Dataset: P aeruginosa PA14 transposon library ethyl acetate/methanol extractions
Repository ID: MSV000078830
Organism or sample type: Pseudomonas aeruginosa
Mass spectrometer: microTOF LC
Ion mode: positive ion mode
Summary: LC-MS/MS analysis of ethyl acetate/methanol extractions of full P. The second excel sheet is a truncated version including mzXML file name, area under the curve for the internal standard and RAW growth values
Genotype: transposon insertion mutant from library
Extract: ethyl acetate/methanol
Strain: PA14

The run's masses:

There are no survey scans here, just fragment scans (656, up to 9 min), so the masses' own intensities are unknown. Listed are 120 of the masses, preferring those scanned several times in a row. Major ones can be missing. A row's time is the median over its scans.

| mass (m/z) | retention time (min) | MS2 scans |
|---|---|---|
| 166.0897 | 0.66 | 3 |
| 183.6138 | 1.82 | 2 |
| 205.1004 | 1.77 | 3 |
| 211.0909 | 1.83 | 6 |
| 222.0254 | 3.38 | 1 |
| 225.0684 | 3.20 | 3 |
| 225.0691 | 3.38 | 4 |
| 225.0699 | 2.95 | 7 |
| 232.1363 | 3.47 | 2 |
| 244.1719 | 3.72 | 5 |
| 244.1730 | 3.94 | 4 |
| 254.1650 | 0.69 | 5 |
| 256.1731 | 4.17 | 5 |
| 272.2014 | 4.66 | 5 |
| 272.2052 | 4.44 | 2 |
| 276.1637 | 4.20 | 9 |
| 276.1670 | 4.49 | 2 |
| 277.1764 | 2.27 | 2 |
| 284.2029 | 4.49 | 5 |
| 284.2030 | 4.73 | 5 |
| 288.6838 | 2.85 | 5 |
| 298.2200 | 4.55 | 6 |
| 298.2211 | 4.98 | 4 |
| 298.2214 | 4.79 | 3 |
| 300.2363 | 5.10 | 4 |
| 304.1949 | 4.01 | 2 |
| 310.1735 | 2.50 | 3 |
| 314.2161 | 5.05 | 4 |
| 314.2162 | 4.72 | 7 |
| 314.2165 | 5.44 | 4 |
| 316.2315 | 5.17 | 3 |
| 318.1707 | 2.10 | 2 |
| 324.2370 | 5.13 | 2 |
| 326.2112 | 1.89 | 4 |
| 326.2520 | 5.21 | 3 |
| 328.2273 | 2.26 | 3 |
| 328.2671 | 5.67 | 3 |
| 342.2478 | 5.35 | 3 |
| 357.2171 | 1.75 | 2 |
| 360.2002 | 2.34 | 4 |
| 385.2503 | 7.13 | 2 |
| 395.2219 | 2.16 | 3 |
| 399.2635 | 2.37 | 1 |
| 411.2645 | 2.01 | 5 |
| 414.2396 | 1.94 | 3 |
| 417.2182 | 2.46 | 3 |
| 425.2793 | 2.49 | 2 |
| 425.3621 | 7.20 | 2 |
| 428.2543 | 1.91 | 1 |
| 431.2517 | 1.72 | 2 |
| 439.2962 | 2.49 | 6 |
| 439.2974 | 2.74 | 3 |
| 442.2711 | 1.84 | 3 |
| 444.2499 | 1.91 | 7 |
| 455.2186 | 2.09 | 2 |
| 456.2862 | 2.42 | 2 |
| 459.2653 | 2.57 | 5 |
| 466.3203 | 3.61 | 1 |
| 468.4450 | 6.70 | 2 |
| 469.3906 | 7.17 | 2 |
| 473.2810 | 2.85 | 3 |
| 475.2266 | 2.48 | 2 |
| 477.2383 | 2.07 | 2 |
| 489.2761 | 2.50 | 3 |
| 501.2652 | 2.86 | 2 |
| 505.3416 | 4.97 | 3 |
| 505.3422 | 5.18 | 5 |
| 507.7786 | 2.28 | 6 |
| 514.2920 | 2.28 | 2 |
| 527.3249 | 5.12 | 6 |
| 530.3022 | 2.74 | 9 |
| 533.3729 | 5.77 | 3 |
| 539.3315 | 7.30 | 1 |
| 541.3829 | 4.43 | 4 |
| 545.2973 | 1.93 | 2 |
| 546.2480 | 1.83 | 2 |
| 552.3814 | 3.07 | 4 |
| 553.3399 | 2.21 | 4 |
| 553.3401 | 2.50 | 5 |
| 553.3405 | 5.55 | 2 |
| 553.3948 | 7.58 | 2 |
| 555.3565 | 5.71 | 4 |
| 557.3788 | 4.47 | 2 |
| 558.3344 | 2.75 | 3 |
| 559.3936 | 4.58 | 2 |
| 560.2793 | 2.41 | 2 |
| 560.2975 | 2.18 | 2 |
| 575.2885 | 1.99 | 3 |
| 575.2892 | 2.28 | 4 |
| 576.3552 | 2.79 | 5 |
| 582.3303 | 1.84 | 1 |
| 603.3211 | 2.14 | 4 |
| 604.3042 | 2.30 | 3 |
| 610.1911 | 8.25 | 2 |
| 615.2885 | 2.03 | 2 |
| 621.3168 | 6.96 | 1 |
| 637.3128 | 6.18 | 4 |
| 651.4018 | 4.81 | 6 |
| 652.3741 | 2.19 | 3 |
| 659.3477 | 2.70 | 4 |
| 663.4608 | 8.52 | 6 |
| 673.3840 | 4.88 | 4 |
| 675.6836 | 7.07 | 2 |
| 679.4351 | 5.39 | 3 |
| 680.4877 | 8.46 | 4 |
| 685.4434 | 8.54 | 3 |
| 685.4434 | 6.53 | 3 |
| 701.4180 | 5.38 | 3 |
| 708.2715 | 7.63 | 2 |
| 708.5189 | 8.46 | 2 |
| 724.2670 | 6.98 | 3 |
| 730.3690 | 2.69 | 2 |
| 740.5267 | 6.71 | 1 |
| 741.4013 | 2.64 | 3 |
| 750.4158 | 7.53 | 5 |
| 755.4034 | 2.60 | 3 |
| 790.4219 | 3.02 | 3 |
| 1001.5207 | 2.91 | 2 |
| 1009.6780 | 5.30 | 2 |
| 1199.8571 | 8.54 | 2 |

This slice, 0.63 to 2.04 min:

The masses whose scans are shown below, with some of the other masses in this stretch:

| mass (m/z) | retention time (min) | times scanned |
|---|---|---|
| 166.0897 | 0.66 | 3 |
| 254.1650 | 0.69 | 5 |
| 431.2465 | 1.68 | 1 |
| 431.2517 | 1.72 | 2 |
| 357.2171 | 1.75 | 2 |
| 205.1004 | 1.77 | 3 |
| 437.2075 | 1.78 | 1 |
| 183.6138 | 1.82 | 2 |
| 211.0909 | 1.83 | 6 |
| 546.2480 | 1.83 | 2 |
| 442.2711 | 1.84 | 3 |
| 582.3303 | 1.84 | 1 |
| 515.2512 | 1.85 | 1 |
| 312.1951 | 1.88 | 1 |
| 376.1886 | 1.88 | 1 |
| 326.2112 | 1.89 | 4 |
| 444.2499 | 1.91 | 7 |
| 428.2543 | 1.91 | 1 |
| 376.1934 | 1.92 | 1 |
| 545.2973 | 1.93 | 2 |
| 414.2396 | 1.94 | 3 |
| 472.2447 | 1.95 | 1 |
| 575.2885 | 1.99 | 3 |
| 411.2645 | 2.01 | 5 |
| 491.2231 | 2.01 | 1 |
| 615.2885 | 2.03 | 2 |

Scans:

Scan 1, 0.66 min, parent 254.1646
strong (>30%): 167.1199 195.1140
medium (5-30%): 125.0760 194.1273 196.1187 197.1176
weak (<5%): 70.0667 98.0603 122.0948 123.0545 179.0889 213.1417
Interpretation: Ion formula probably C11H20N5O2+. This scan alone may not settle the call.
Structure candidates for C11H19N5O2 [M+H]+, most likely first:
Verpacamide A, NC(N)=NCCCC1NC(=O)C2CCCN2C1=O, p=0.26
other, p=0.74
Assigned peaks:
98.0603: C5H8NO+
194.1273: C10H16N3O+ loss of CH4N2O
195.1140: C10H15N2O2+ loss of CH5N3

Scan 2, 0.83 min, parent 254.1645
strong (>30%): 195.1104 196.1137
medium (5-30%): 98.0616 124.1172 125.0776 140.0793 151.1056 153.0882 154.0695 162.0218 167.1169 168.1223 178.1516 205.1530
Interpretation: Ion formula probably C11H20N5O2+. This scan alone may not settle the call.
Structure candidates for C11H19N5O2 [M+H]+, most likely first:
Verpacamide A, NC(N)=NCCCC1NC(=O)C2CCCN2C1=O, p=0.21
other, p=0.79
Assigned peaks:
98.0616: C5H8NO+
167.1169: C9H15N2O+ loss of C2H5N3O

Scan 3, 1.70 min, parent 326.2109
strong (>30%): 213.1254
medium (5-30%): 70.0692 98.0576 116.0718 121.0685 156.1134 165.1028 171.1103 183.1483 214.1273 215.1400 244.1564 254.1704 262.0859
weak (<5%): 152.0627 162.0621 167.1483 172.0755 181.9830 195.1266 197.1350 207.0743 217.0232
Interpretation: C16H28N3O4+; most likely C16H27N3O4 as [M+H]+. No structure assigned. This scan alone may not settle the call.
Structure candidates for C16H27N3O4 [M+H]+, most likely first:
Ile-Pro-Pro, CCC(C)C(N)C(=O)N1CCCC1C(=O)N1CCCC1C(=O)O, p=0.22
Leu-Pro-Pro, CC(C)CC(N)C(=O)N1CCCC1C(=O)N1CCCC1C(=O)O, p=0.21
Pro-Ile-Pro, CCC(C)C(NC(=O)C1CCCN1)C(=O)N1CCCC1C(=O)O, p=0.03
other, p=0.54
Assigned peaks:
116.0718: C5H10NO2+
156.1134: C7H14N3O+
165.1028: C9H13N2O+
183.1483: C10H19N2O+
215.1400: C10H19N2O3+

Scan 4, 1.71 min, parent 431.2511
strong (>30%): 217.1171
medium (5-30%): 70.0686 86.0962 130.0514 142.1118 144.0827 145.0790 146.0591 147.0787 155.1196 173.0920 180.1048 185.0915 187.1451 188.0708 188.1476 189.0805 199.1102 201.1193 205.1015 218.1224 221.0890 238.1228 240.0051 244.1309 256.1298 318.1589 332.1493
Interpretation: C19H35N4O7+; most likely C19H34N4O7 as [M+H]+. No structure assigned. Likely class: Polypeptides. This scan alone may not settle the call.
Assigned peaks:
86.0962: C5H12N+
130.0514: C5H8NO3+
146.0591: C9H8NO+
155.1196: C8H15N2O+
173.0920: C7H13N2O3+
185.0915: C8H13N2O3+
187.1451: C9H19N2O2+
188.0708: C11H10NO2+
205.1015: C16H13+
217.1171: C9H17N2O4+
221.0890: C6H13N4O5+
238.1228: C16H16NO+
244.1309: C10H18N3O4+
256.1298: C11H18N3O4+

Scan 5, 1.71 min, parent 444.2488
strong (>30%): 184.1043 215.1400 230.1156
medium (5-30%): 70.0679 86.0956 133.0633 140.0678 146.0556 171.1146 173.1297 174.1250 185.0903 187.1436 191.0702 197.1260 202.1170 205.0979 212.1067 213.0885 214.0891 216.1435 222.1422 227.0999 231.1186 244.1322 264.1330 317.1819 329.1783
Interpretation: C19H34N5O7+; most likely C19H33N5O7 as [M+H]+. No structure assigned.
Structure candidates for C19H33N5O7 [M+H]+, most likely first:
CC(C)C(NC(=O)C1CCCN1C(=O)C(NC(=O)C(N)CCC(N)=O)C(C)O)C(=O)O (in silico), p=0.14
CC(C)C(NC(=O)C1CCCN1C(=O)C(CCC(N)=O)NC(=O)C(N)C(C)O)C(=O)O (in silico), p=0.03
other, p=0.83
Assigned peaks:
86.0956: C5H12N+
146.0556: C4H8N3O3+
171.1146: C8H15N2O2+
173.1297: C8H17N2O2+
187.1436: C9H19N2O2+
191.0702: C11H11O3+
202.1170: C8H16N3O3+
205.0979: C11H13N2O2+
212.1067: C14H14NO+
215.1400: C10H19N2O3+
222.1422: C8H20N3O4+
244.1322: C15H18NO2+
317.1819: C13H25N4O5+
329.1783: C14H25N4O5+

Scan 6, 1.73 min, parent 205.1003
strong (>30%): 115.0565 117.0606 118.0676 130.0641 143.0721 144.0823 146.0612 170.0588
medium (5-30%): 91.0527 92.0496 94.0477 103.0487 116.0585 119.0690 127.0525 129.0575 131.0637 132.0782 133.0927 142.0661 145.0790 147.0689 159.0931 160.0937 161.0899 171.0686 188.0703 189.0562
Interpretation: Tentatively Tryptophan, NC(Cc1c[nH]c2ccccc12)C(=O)O (C11H12N2O2, [M+H]+). Likely class: Indoles and derivatives.
Structure candidates for C11H12N2O2 [M+H]+, most likely first:
Tryptophan, NC(Cc1c[nH]c2ccccc12)C(=O)O, p=0.70
other, p=0.30
Assigned peaks:
91.0527: C7H7+
92.0496: C6H6N+
103.0487: C3H7N2O2+
127.0525: C10H7+ loss of CH6N2O2
130.0641: C9H8N+ loss of C2H5NO2
142.0661: C10H8N+ loss of CH5NO2
144.0823: C10H10N+ loss of CH3NO2
146.0612: C9H8NO+ loss of C2H5NO
159.0931: C10H11N2+ loss of CH2O2
170.0588: C11H8NO+ loss of H2O + NH3
188.0703: C11H10NO2+ loss of NH3

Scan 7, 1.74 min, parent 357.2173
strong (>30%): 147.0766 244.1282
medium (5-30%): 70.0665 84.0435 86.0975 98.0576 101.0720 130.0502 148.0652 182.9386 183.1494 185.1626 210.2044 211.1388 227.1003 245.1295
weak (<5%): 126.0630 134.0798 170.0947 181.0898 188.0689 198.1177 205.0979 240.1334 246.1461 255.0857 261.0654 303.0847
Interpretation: C16H29N4O5+; most likely C16H28N4O5 as [M+H]+. No structure assigned. This scan alone may not settle the call.
Structure candidates for C16H28N4O5 [M+H]+, most likely first:
Ile-Pro-Gln, CCC(C)C(N)C(=O)N1CCCC1C(=O)NC(CCC(N)=O)C(=O)O, p=0.08
Leu-Pro-Gln, CC(C)CC(N)C(=O)N1CCCC1C(=O)NC(CCC(N)=O)C(=O)O, p=0.05
other, p=0.87
Assigned peaks:
70.0665: C4H8N+
84.0435: C4H6NO+
86.0975: C5H12N+
101.0720: C4H9N2O+
130.0502: C5H8NO3+
147.0766: C5H11N2O3+
170.0947: C12H12N+
183.1494: C10H19N2O+
185.1626: C10H21N2O+
211.1388: C6H19N4O4+
227.1003: C10H15N2O4+
244.1282: C10H18N3O4+

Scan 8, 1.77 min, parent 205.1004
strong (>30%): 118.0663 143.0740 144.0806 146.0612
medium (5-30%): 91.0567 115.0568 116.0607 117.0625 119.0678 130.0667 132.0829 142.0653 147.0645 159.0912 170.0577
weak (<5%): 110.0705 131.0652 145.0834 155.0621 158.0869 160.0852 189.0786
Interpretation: Likely Tryptophan, NC(Cc1c[nH]c2ccccc12)C(=O)O (C11H12N2O2, [M+H]+). Likely class: Indoles and derivatives.
Structure candidates for C11H12N2O2 [M+H]+, most likely first:
Tryptophan, NC(Cc1c[nH]c2ccccc12)C(=O)O, p=0.71
other, p=0.29
Assigned peaks:
118.0663: C8H8N+ (*c1c[nH]c2ccccc12)
130.0667: C9H8N+ indolylmethyl (quinolinium)
142.0653: C10H8N+ loss of CH5NO2
144.0806: C10H10N+ loss of CH3NO2
146.0612: C9H8NO+ loss of C2H5NO
159.0912: C10H11N2+ tryptophan immonium

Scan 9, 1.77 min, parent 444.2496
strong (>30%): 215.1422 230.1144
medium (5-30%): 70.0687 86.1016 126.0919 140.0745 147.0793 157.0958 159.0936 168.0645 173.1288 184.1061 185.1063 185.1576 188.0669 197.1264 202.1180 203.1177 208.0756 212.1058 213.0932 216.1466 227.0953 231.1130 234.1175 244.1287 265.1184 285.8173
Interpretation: C19H34N5O7+; most likely C19H33N5O7 as [M+H]+. No structure assigned.
Structure candidates for C19H33N5O7 [M+H]+, most likely first:
CC(C)C(NC(=O)C1CCCN1C(=O)C(NC(=O)C(N)CCC(N)=O)C(C)O)C(=O)O (in silico), p=0.14
CC(C)C(NC(=O)C1CCCN1C(=O)C(CCC(N)=O)NC(=O)C(N)C(C)O)C(=O)O (in silico), p=0.03
other, p=0.83
Assigned peaks:
126.0919: C7H12NO+
147.0793: C10H11O+
168.0645: C8H10NO3+
173.1288: C8H17N2O2+
185.1063: C12H13N2+
188.0669: C6H10N3O4+
202.1180: C8H16N3O3+
203.1177: C12H15N2O+
208.0756: C14H10NO+
212.1058: C14H14NO+
213.0932: C14H13O2+
215.1422: C15H19O+
227.0953: C12H11N4O+
230.1144: C9H16N3O4+
231.1130: C13H15N2O2+
234.1175: C7H16N5O4+
244.1287: C10H18N3O4+
265.1184: C13H17N2O4+

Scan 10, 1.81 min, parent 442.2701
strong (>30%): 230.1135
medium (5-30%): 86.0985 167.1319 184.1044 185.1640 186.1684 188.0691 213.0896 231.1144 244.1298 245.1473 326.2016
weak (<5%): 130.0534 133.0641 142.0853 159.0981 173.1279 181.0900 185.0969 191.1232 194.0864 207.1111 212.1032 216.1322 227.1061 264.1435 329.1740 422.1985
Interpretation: C20H36N5O6+; most likely C20H35N5O6 as [M+H]+. No structure assigned.
Structure candidates for C20H35N5O6 [M+H]+, most likely first:
CCC(C)C(N)C(=O)NC(C(=O)N1CCCC1C(=O)NC(CC(N)=O)C(=O)O)C(C)C (in silico), p=0.06
CC(C)CC(N)C(=O)NC(C(=O)N1CCCC1C(=O)NC(CC(N)=O)C(=O)O)C(C)C (in silico), p=0.04
other, p=0.90
Assigned peaks:
133.0641: C9H9O+
173.1279: C8H17N2O2+
185.1640: C10H21N2O+
213.0896: C14H13O2+
216.1322: C9H18N3O3+
227.1061: C15H15O2+
230.1135: C9H16N3O4+
244.1298: C10H18N3O4+
245.1473: C11H21N2O4+
326.2016: C11H28N5O6+

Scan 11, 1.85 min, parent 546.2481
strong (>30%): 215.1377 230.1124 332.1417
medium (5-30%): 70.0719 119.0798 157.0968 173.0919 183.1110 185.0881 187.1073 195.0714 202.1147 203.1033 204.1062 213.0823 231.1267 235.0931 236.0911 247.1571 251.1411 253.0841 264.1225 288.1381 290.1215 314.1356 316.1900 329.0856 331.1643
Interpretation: C22H36N5O11+; most likely C22H35N5O11 as [M+H]+. No structure assigned. Likely class: Polypeptides. This scan alone may not settle the call.
Structure candidates for C22H35N5O11 [M+H]+, most likely first:
CC(C)C(NC(=O)C(N)CC(=O)O)C(=O)N1CCCC1C(=O)NC(CO)C(=O)NC(CCC(=O)O)C(=O)O (in silico), p=0.17
other, p=0.83
Assigned peaks:
157.0968: C7H13N2O2+
173.0919: C7H13N2O3+
187.1073: C8H15N2O3+
195.0714: C4H11N4O5+
203.1033: C8H15N2O4+
213.0823: C4H13N4O6+
215.1377: C10H19N2O3+
230.1124: C9H16N3O4+
231.1267: C12H15N4O+
235.0931: C8H15N2O6+
247.1571: C13H19N4O+
314.1356: C13H20N3O6+

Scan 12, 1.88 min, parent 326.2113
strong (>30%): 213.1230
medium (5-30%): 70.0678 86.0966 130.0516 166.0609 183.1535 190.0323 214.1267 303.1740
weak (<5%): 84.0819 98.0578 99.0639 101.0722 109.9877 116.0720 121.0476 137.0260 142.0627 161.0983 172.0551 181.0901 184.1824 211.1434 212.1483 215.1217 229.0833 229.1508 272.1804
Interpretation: [M+H]+ of C16H27N3O4; a weak lead is Ile-Pro-Pro, CCC(C)C(N)C(=O)N1CCCC1C(=O)N1CCCC1C(=O)O or something close to it. Likely class: Polypeptides.
Structure candidates for C16H27N3O4 [M+H]+, most likely first:
Ile-Pro-Pro, CCC(C)C(N)C(=O)N1CCCC1C(=O)N1CCCC1C(=O)O, p=0.31
Leu-Pro-Pro, CC(C)CC(N)C(=O)N1CCCC1C(=O)N1CCCC1C(=O)O, p=0.26
other, p=0.43
Assigned peaks:
84.0819: C5H10N+
86.0966: C5H12N+
109.9877: C4NO3+
116.0720: C5H10NO2+
130.0516: C5H8NO3+
166.0609: C7H8N3O2+
211.1434: C11H19N2O2+
213.1230: C10H17N2O3+

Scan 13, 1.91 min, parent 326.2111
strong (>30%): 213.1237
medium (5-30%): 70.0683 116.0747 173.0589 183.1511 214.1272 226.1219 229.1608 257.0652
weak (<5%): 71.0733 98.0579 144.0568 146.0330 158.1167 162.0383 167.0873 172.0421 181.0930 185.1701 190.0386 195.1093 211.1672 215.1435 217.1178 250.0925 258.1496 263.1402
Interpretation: C16H28N3O4+; most likely C16H27N3O4 as [M+H]+. No structure assigned. This scan alone may not settle the call.
Structure candidates for C16H27N3O4 [M+H]+, most likely first:
Ile-Pro-Pro, CCC(C)C(N)C(=O)N1CCCC1C(=O)N1CCCC1C(=O)O, p=0.24
Leu-Pro-Pro, CC(C)CC(N)C(=O)N1CCCC1C(=O)N1CCCC1C(=O)O, p=0.23
other, p=0.53
Assigned peaks:
167.0873: C13H11+
173.0589: C11H9O2+
183.1511: C10H19N2O+
213.1237: C10H17N2O3+
217.1178: C9H17N2O4+
226.1219: C15H16NO+

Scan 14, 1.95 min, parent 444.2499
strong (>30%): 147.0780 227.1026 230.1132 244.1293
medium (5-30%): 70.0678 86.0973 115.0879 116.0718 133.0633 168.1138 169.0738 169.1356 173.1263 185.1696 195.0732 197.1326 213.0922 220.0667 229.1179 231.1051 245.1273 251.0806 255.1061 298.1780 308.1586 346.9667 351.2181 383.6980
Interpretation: C19H34N5O7+; most likely C19H33N5O7 as [M+H]+. No structure assigned. This scan alone may not settle the call.
Structure candidates for C19H33N5O7 [M+H]+, most likely first:
CC(C)C(NC(=O)C(N)C(C)O)C(=O)N1CCCC1C(=O)NC(CCC(N)=O)C(=O)O (in silico), p=0.06
CCC(C)C(NC(=O)C(N)CO)C(=O)N1CCCC1C(=O)NC(CCC(N)=O)C(=O)O (in silico), p=0.04
other, p=0.90
Assigned peaks:
86.0973: C5H12N+
115.0879: C5H11N2O+
116.0718: C5H10NO2+
147.0780: C5H11N2O3+
168.1138: C8H14N3O+
195.0732: C4H11N4O5+
197.1326: C15H17+
213.0922: C14H13O2+
220.0667: C5H10N5O5+
227.1026: C10H15N2O4+
229.1179: C10H17N2O4+
230.1132: C9H16N3O4+
244.1293: C10H18N3O4+
245.1273: C9H17N4O4+
298.1780: C14H24N3O4+

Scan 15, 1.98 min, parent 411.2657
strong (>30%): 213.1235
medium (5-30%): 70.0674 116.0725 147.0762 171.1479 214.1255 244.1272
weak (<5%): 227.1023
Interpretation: Ion formula probably C20H35N4O5+. This scan alone may not settle the call.
Structure candidates for C20H34N4O5 [M+H]+, most likely first:
CC(C)C(N)C(=O)NC(C(=O)N1CCCC1C(=O)N1CCCC1C(=O)O)C(C)C, p=0.43
other, p=0.57
Assigned peaks:
116.0725: C5H10NO2+
147.0762: C5H11N2O3+
171.1479: C9H19N2O+
213.1235: C10H17N2O3+
244.1272: C10H18N3O4+

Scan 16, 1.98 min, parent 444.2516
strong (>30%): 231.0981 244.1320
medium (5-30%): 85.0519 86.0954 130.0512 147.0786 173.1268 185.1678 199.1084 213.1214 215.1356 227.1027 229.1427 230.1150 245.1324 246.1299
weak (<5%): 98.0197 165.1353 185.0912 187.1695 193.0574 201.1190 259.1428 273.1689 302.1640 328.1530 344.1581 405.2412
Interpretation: C19H34N5O7+; most likely C19H33N5O7 as [M+H]+. No structure assigned. This scan alone may not settle the call.
Structure candidates for C19H33N5O7 [M+H]+, most likely first:
CC(C)C(NC(=O)C(N)C(C)O)C(=O)N1CCCC1C(=O)NC(CCC(N)=O)C(=O)O (in silico), p=0.06
CCC(C)C(NC(=O)C(N)CO)C(=O)N1CCCC1C(=O)NC(CCC(N)=O)C(=O)O (in silico), p=0.04
other, p=0.90
Assigned peaks:
86.0954: C5H12N+
130.0512: C5H8NO3+
165.1353: C5H17N4O2+
187.1695: C11H23O2+
193.0574: C4H9N4O5+
199.1084: C9H15N2O3+
227.1027: C10H15N2O4+
231.0981: C9H15N2O5+
244.1320: C15H18NO2+
273.1689: C14H25O5+
302.1640: C8H24N5O7+

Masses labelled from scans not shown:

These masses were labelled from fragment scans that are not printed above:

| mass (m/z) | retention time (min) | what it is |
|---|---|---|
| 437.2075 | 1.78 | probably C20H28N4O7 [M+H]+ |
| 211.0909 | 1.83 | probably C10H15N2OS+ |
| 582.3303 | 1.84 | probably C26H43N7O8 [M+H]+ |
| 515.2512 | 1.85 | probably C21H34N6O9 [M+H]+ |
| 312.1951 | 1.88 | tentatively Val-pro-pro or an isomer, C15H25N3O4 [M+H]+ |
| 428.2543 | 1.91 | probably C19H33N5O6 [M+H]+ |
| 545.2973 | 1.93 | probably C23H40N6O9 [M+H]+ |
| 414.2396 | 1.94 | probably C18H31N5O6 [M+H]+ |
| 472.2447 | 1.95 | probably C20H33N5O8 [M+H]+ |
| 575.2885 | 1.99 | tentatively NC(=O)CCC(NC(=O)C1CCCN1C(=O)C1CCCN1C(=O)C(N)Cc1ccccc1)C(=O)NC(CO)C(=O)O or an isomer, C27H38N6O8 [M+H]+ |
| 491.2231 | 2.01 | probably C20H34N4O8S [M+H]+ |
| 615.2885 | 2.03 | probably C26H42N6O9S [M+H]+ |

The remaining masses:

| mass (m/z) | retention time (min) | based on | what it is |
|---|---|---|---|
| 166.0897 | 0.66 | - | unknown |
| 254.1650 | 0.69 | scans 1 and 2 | tentatively C11H20N5O2+ |
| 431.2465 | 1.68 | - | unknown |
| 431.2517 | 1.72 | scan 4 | probably C19H34N4O7 [M+H]+ |
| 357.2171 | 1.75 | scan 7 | probably C16H28N4O5 [M+H]+ |
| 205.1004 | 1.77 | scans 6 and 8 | likely Tryptophan, C11H12N2O2 [M+H]+ |
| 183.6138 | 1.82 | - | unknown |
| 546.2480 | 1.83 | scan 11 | probably C22H35N5O11 [M+H]+ |
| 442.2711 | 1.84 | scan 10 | probably C20H35N5O6 [M+H]+ |
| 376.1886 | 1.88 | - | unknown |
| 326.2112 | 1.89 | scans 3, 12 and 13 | tentatively Ile-Pro-Pro or an isomer, C16H27N3O4 [M+H]+ |
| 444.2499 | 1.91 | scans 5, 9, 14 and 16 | probably C19H33N5O7 [M+H]+ |
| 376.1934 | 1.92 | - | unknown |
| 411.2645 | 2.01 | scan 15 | tentatively C20H35N4O5+ |